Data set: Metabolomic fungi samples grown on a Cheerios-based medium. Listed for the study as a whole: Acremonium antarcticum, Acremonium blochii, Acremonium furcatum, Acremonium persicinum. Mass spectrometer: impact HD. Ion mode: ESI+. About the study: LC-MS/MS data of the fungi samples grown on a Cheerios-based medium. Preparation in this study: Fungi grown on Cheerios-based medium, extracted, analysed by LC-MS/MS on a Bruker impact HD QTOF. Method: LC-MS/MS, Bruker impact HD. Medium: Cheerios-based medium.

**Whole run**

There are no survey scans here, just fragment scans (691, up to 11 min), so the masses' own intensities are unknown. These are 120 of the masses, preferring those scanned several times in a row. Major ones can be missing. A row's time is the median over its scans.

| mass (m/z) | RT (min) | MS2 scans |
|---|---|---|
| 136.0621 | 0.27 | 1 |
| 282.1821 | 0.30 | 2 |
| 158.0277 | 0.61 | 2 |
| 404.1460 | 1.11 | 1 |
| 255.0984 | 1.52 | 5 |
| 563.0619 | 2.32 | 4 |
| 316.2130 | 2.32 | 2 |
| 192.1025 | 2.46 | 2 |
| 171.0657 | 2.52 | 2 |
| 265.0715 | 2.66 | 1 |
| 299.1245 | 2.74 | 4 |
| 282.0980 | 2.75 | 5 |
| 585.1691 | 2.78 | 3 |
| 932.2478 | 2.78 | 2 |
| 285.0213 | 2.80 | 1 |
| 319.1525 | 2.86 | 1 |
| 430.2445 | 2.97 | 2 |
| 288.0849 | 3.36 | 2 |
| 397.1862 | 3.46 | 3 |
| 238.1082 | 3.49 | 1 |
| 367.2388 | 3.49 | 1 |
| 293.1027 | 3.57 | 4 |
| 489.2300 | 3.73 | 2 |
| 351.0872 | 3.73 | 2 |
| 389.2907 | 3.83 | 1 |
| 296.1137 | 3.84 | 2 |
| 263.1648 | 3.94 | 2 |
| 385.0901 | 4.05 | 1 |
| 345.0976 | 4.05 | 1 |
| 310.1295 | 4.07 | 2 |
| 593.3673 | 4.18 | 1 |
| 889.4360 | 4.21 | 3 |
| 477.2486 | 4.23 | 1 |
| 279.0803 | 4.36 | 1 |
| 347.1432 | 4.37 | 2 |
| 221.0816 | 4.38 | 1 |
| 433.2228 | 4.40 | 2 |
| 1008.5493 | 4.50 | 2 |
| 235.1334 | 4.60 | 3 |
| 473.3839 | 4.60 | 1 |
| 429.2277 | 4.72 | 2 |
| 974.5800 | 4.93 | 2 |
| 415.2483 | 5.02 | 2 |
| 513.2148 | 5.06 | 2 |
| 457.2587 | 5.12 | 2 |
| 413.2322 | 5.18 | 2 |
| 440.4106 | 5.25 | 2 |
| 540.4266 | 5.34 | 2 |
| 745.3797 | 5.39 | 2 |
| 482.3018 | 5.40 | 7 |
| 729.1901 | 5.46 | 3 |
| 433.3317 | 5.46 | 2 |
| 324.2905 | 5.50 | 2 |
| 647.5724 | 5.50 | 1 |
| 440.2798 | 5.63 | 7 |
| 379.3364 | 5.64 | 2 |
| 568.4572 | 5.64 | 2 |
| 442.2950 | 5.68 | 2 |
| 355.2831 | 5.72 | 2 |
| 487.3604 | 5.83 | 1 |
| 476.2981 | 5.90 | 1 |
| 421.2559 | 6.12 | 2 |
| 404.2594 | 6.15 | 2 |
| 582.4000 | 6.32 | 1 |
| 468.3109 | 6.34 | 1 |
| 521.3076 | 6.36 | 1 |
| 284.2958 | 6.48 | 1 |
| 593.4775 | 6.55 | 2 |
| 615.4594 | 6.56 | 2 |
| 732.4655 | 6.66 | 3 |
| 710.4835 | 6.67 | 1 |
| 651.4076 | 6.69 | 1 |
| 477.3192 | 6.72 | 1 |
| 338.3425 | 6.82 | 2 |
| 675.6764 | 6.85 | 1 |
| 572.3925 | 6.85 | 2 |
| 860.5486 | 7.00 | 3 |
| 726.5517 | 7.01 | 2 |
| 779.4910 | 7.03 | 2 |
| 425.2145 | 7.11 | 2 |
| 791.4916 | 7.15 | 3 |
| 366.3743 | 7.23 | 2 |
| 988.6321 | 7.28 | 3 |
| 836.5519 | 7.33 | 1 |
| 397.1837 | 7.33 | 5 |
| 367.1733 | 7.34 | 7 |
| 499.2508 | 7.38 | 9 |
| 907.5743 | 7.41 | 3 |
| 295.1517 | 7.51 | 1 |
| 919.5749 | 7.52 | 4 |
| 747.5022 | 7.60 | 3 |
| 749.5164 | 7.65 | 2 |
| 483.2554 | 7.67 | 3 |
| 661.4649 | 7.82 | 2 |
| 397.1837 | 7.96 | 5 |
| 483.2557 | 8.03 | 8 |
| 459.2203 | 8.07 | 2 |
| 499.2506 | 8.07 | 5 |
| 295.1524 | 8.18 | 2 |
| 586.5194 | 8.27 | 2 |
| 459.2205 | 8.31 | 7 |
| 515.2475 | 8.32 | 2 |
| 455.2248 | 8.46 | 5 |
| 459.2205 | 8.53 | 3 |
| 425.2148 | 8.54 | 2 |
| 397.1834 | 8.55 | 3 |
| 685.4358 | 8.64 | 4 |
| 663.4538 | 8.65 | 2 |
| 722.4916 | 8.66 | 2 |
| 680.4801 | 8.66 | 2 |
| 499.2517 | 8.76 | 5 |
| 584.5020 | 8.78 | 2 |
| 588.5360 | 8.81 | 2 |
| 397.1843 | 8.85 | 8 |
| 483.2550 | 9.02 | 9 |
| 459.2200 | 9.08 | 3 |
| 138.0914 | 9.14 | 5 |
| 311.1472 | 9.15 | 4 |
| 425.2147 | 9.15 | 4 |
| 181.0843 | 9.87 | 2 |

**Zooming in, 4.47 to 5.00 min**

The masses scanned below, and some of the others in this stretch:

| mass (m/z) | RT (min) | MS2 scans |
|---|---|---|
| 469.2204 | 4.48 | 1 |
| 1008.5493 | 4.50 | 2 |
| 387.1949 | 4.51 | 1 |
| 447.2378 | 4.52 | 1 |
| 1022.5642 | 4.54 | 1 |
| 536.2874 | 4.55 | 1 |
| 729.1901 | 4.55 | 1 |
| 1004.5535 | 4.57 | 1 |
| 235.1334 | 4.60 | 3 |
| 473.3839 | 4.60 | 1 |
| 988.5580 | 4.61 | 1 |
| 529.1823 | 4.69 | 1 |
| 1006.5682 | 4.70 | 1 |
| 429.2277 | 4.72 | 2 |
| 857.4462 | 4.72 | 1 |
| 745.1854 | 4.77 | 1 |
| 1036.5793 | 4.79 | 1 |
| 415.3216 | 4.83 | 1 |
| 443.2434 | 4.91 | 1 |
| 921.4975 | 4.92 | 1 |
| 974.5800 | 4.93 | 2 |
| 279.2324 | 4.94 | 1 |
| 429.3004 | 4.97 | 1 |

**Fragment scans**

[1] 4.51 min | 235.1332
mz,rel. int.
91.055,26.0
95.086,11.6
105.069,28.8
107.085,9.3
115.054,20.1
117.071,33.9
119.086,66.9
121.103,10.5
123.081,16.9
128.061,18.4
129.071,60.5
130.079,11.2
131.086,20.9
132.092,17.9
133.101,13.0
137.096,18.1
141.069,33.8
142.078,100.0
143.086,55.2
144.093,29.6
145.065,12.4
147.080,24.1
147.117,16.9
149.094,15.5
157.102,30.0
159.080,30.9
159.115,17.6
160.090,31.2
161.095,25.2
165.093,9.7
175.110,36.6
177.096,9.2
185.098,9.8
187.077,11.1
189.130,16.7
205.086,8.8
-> Level 3: related to the [M+H]+ ion of Azuleno[6,5-b]furan-2,6(3H,4H)-dione, 3a,7,7a,8,9,9a-hexahydro-5,8-dimethyl-3-methylene-, (3aR,7aS,8S,9aR)-, C=C1C(=O)OC2CC(C)=C3CC(=O)C(C)C3CC12, with -C (-12.0000 Da). Likely C14H18O3, observed as [M+H]+. The scaffold is a hypothesis.

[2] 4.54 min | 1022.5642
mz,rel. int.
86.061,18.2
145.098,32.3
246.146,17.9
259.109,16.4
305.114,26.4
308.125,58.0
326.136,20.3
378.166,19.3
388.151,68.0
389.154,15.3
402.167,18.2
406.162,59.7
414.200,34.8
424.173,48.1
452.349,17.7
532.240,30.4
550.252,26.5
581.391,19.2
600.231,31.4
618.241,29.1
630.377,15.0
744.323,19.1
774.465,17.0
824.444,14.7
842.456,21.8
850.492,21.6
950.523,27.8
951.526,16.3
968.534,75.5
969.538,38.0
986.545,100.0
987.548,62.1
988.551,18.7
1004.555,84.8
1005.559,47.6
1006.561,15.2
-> Neutral losses: H2O to 1004.555, 2 H2O to 986.545, 3 H2O to 968.534. Assigned product ions: 1004.555 C49H78N7O15+, 986.545 C49H76N7O14+, 968.534 C49H74N7O13+. [M+H]+ of C49H79N7O16; a weak lead is CCC(C)CCCCCCCCCCC(=O)NC1CC(O)C(O)NC(=O)C2C(O)C(C)CN2C(=O)C(C(C)O)NC(=O)C(C(O)C(O)c2ccc(O)cc2)NC(=O)C2CC(O)CN2C(=O)C(C(C)O)NC1=O or something close to it.
Structure candidates for C49H79N7O16 [M+H]+, most likely first:
- 0.38 CCC(C)CCCCCCCCCCC(=O)NC1CC(O)C(O)NC(=O)C2C(O)C(C)CN2C(=O)C(C(C)O)NC(=O)C(C(O)C(O)c2ccc(O)cc2)NC(=O)C2CC(O)CN2C(=O)C(C(C)O)NC1=O
- 0.62 none of these

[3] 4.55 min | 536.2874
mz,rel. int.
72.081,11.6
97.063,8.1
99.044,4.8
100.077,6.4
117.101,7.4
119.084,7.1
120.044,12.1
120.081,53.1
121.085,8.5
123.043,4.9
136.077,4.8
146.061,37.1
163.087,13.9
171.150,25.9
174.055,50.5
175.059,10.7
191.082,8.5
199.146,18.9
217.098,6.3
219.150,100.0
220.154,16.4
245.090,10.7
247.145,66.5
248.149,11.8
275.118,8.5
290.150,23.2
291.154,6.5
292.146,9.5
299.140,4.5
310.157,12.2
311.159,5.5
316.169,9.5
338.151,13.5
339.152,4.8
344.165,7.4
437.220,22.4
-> Fragments: 247.145 C14H19N2O2+, 219.150 C13H19N2O+, 174.055 C10H8NO2+, 171.150 C9H19N2O+, 146.061 C9H8NO+, 120.081 C8H10N+. C29H38N5O5+; most likely C29H37N5O5 as [M+H]+. No structure assigned.

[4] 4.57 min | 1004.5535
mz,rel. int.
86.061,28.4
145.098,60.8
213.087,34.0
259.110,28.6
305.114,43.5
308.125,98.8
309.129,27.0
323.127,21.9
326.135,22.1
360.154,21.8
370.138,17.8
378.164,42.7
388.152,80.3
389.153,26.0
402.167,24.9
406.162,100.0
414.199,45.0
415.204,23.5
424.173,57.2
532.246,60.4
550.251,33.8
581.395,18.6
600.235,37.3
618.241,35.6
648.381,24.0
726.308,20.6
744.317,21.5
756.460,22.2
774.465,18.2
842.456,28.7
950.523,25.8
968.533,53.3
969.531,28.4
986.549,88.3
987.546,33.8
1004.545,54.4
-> Elutes with scan 2, and the two masses fit one molecule, C49H79N7O16, as [M+H]+ there and [M+H-H2O]+ here. Without that clue: Neutral losses: H2O to 986.549, 2 H2O to 968.533, 3 H2O to 950.523. Low-mass fragments fit 86.061 C4H8NO+.

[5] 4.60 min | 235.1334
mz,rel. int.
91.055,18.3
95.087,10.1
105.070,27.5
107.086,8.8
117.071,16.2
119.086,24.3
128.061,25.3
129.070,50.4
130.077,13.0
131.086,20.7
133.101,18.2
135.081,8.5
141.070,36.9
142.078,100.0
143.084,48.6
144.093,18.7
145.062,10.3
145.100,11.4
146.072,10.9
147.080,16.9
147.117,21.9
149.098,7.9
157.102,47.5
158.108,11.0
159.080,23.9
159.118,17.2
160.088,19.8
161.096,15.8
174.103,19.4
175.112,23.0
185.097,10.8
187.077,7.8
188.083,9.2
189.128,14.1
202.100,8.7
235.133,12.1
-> Neutral losses: CH2O2 to 189.128, C2H4O2 to 175.112. Fragment formulas: 157.102 C12H13+, 129.070 C10H9+. C14H19O3+; most likely C14H18O3 as [M+H]+. No structure assigned.
Structure candidates for C14H18O3 [M+H]+, most likely first:
- 0.23 CC=C(C)C=C(C)c1oc(=O)cc(OC)c1C
- 0.10 Phomenin B, CC=C(C)C=C(C)c1cc(OC)c(C)c(=O)o1
- 0.67 none of these

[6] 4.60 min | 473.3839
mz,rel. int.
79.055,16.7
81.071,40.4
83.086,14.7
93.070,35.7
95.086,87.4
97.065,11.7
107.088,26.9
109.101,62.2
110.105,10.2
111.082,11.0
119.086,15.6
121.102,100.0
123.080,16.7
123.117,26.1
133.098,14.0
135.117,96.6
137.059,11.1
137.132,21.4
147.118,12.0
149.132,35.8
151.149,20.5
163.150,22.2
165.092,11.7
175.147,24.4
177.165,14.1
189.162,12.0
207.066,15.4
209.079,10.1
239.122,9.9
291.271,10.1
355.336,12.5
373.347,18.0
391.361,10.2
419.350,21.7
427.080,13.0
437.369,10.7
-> Formula candidates: C27H53O6+, score 0.83. The first would be C27H52O6 as [M+H]+. Under C27H53O6+: assigned product ions: 135.117 C10H15+, 121.102 C9H13+, 109.101 C8H13+, 95.086 C7H11+.

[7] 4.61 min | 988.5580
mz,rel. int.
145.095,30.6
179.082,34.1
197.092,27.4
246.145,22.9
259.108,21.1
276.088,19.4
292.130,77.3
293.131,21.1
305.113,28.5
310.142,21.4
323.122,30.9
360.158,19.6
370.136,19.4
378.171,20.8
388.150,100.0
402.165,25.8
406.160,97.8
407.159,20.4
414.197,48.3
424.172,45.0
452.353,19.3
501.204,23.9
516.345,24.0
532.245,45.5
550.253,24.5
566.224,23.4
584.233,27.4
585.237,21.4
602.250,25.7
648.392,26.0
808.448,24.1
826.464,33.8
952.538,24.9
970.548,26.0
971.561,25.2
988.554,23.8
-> Neutral losses: H2O to 970.548, 2 H2O to 952.538.

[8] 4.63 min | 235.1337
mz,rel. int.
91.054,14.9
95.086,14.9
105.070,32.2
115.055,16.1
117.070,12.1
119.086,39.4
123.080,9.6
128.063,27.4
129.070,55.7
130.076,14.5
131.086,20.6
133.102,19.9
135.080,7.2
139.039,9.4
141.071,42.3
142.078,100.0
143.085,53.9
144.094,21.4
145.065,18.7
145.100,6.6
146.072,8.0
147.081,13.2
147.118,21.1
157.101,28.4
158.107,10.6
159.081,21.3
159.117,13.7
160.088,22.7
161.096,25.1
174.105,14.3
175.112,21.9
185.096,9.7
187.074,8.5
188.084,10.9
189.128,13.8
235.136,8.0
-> Fragments: 143.085 C11H11+, 141.071 C11H9+, 129.070 C10H9+, 119.086 C9H11+. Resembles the [M+H-H2O]+ spectrum of Aerugidiol (CC1=CC(=O)C(=C(C)C)CC2C(C)(O)CCC12O, m/z 233.1536); the precursor differs by +O -CH2. That gives C14H19O3+. The formula is firmer than the structure.

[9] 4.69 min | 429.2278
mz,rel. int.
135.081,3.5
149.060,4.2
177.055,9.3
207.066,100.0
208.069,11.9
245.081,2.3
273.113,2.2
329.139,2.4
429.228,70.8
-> Fragment formulas: 207.066 C11H11O4+, 177.055 C10H9O3+, 149.060 C9H9O2+. Composition C25H33O6+; not identified further.

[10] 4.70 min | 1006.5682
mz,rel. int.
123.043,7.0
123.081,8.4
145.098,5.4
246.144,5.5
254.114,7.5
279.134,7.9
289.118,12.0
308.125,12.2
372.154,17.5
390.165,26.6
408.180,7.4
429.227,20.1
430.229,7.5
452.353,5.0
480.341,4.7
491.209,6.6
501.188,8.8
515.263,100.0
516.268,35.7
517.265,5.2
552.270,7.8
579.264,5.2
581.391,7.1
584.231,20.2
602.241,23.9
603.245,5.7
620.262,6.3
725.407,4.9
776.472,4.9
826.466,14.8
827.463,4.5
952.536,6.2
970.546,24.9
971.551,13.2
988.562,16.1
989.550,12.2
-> Neutral losses: NH3 to 989.550, H2O to 988.562, 2 H2O to 970.546.

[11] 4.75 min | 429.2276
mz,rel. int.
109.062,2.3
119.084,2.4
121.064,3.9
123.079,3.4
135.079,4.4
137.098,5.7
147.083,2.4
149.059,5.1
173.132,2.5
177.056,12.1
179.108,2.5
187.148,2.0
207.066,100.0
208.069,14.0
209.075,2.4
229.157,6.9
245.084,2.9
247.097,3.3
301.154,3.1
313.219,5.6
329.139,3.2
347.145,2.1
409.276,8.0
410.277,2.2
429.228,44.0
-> C25H33O6+; most likely C25H32O6 as [M+H]+. No structure assigned.

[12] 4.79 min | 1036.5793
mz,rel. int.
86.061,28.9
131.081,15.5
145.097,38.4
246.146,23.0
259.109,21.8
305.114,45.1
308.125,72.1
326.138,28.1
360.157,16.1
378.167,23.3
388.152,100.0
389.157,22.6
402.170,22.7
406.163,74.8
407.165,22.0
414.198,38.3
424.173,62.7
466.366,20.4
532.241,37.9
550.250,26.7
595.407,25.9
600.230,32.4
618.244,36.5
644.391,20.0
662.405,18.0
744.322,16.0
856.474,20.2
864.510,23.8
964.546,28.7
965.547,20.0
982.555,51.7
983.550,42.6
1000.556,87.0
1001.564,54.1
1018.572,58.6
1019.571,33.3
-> Assigned product ions: 1018.572 C50H80N7O15+, 1000.556 C50H78N7O14+, 983.550 C47H79N6O16+, 145.097 C6H13N2O2+. C50H82N7O16+; most likely C50H81N7O16 as [M+H]+. No structure assigned.
Structure candidates for C50H81N7O16 [M+H]+, most likely first:
- 0.31 CCCCCCCCCCCCCCCC(=O)NC1CC(O)C(O)N=C(O)C2C(O)C(C)CN2C(=O)C(C(C)O)N=C(O)C(C(O)C(O)c2ccc(O)cc2)N=C(O)C2CC(O)CN2C(=O)C(C(C)O)N=C1O
- 0.07 CCC(C)CC(C)CCCCCCCCC(=O)NC1CC(O)C(O)NC(=O)C2C(O)C(C)CN2C(=O)C(C(C)O)NC(=O)C(C(O)C(O)c2ccc(O)cc2)NC(=O)C2CC(O)CN2C(=O)C(C(C)O)NC1=O (in silico)
- 0.62 none of these

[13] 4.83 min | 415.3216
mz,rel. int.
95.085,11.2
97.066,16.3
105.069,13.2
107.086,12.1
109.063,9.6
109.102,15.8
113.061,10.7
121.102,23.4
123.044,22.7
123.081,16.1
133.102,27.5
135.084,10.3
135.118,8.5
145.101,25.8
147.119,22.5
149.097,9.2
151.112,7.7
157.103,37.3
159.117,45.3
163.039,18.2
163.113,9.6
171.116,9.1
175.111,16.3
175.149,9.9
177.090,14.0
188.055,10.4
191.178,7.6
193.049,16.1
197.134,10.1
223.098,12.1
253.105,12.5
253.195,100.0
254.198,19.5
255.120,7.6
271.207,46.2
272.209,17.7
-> Assigned product ions: 271.207 C19H27O+, 253.195 C19H25+, 159.117 C12H15+, 157.103 C12H13+, 145.101 C11H13+, 133.102 C10H13+. [M+H]+ of C27H42O3; best candidate, uncertain: diosgenin, CC1CCC2(OC1)OC1CC3C4CC=C5CC(O)CCC5(C)C4CCC3(C)C1C2C.
Structure candidates for C27H42O3 [M+H]+, most likely first:
- 0.68 diosgenin, CC1CCC2(OC1)OC1CC3C4CC=C5CC(O)CCC5(C)C4CCC3(C)C1C2C
- 0.08 Pseudodiosgenin, CC1=C(CCC(C)CO)OC2CC3C4CC=C5CC(O)CCC5(C)C4CCC3(C)C12
- 0.05 CC1CCC2(OC1)OC1CC3C4CC=C5CC(O)CCC5(C)C4CCC3C1(C)C2C
- 0.19 none of these

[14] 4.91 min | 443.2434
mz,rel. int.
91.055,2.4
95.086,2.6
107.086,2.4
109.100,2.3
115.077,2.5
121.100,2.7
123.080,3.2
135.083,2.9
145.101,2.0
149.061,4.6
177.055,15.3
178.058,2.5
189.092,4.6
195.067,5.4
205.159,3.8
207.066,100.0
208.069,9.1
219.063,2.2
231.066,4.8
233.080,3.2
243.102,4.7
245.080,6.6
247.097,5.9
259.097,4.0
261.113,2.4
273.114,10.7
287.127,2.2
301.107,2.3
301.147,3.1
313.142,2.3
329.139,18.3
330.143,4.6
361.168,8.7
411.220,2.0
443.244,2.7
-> C26H35O6+; most likely C26H34O6 as [M+H]+. No structure assigned.

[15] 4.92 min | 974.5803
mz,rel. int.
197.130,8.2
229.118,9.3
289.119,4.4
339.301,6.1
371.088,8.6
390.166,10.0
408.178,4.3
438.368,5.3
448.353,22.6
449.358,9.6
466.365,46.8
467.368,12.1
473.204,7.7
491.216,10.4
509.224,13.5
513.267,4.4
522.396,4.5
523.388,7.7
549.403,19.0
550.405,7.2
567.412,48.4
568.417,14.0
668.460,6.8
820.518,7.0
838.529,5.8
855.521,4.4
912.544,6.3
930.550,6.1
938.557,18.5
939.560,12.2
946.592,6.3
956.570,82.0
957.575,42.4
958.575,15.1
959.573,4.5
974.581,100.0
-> Neutral losses: H2O to 956.570, 2 H2O to 938.557.

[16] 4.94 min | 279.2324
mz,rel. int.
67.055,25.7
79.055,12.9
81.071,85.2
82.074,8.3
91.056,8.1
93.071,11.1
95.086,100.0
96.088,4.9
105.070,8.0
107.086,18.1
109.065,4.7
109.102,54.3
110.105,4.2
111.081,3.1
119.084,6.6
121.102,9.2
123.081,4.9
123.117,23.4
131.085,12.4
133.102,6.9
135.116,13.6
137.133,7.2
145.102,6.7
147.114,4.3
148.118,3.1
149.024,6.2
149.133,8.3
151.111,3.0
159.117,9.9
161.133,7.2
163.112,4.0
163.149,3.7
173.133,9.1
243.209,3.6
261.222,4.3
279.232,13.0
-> Fragment formulas: 95.086 C7H11+, 81.071 C6H9+. Lipid FA 18:3 (C18H30O2, [M+H]+), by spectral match. The chain is known only by its carbons and double bonds.

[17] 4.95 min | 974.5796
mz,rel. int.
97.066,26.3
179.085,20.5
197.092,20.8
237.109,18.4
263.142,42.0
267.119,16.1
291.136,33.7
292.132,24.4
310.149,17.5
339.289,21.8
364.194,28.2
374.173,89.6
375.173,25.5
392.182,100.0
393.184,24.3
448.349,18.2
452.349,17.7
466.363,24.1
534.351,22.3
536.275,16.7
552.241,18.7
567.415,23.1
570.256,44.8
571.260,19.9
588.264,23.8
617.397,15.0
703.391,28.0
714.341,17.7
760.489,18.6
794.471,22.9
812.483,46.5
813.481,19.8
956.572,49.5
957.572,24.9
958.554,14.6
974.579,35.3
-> Neutral losses: H2O to 956.572. Low-mass fragments fit 97.066 C6H9O+.

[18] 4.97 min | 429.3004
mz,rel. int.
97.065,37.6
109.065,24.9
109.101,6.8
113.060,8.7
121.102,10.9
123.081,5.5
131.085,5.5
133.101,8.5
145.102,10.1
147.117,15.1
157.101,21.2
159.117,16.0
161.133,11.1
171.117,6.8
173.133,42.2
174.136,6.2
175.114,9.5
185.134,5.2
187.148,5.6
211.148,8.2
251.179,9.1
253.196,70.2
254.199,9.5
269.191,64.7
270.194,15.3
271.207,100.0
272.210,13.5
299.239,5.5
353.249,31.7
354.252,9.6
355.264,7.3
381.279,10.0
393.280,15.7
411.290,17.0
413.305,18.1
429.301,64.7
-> Fragment formulas: 353.249 C24H33O2+, 271.207 C19H27O+, 269.191 C19H25O+, 253.196 C19H25+, 173.133 C13H17+, 97.065 C6H9O+. Ion formula probably C27H41O4+.

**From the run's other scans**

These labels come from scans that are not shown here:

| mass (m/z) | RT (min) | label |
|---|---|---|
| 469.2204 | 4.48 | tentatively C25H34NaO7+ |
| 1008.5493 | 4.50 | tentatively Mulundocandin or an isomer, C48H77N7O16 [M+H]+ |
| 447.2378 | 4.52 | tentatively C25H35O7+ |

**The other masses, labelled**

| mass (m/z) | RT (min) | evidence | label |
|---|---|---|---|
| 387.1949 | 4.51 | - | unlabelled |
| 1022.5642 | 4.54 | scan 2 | tentatively CCC(C)CCCCCCCCCCC(=O)NC1CC(O)C(O)NC(=O)C2C(O)C(C)CN2C(=O)C(C(C)O)NC(=O)C(C(O)C(O)c2ccc(O)cc2)NC(=O)C2CC(O)CN2C(=O)C(C(C)O)NC1=O or an isomer, C49H79N7O16 [M+H]+ |
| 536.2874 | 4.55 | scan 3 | probably C29H37N5O5 [M+H]+ |
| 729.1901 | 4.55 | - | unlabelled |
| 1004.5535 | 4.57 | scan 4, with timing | probably [M+H-H2O]+ of the molecule that gives 1022.5642 (C49H79N7O16) |
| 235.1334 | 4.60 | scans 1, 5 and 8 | probably C14H18O3 [M+H]+ |
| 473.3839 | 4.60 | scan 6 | unlabelled |
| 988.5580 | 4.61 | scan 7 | unlabelled |
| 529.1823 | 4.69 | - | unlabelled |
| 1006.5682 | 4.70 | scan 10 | unlabelled |
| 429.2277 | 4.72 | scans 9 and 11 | probably C25H32O6 [M+H]+ |
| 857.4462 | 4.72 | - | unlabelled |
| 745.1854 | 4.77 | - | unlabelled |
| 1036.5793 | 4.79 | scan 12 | probably C50H81N7O16 [M+H]+ |
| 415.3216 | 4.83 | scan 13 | tentatively diosgenin, C27H42O3 [M+H]+ |
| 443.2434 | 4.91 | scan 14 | probably C26H34O6 [M+H]+ |
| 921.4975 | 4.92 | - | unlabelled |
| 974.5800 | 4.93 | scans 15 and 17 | unlabelled |
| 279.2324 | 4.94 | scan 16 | putatively FA 18:3, C18H30O2 [M+H]+ |
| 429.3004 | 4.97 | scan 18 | tentatively C27H41O4+ |

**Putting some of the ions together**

- At 4.54 min, 2 masses probably come from one molecule, tentatively CCC(C)CCCCCCCCCCC(=O)NC1CC(O)C(O)NC(=O)C2C(O)C(C)CN2C(=O)C(C(C)O)NC(=O)C(C(O)C(O)c2ccc(O)cc2)NC(=O)C2CC(O)CN2C(=O)C(C(C)O)NC1=O or an isomer (C49H79N7O16): 1022.5642 [M+H]+ and 1004.5535 [M+H-H2O]+.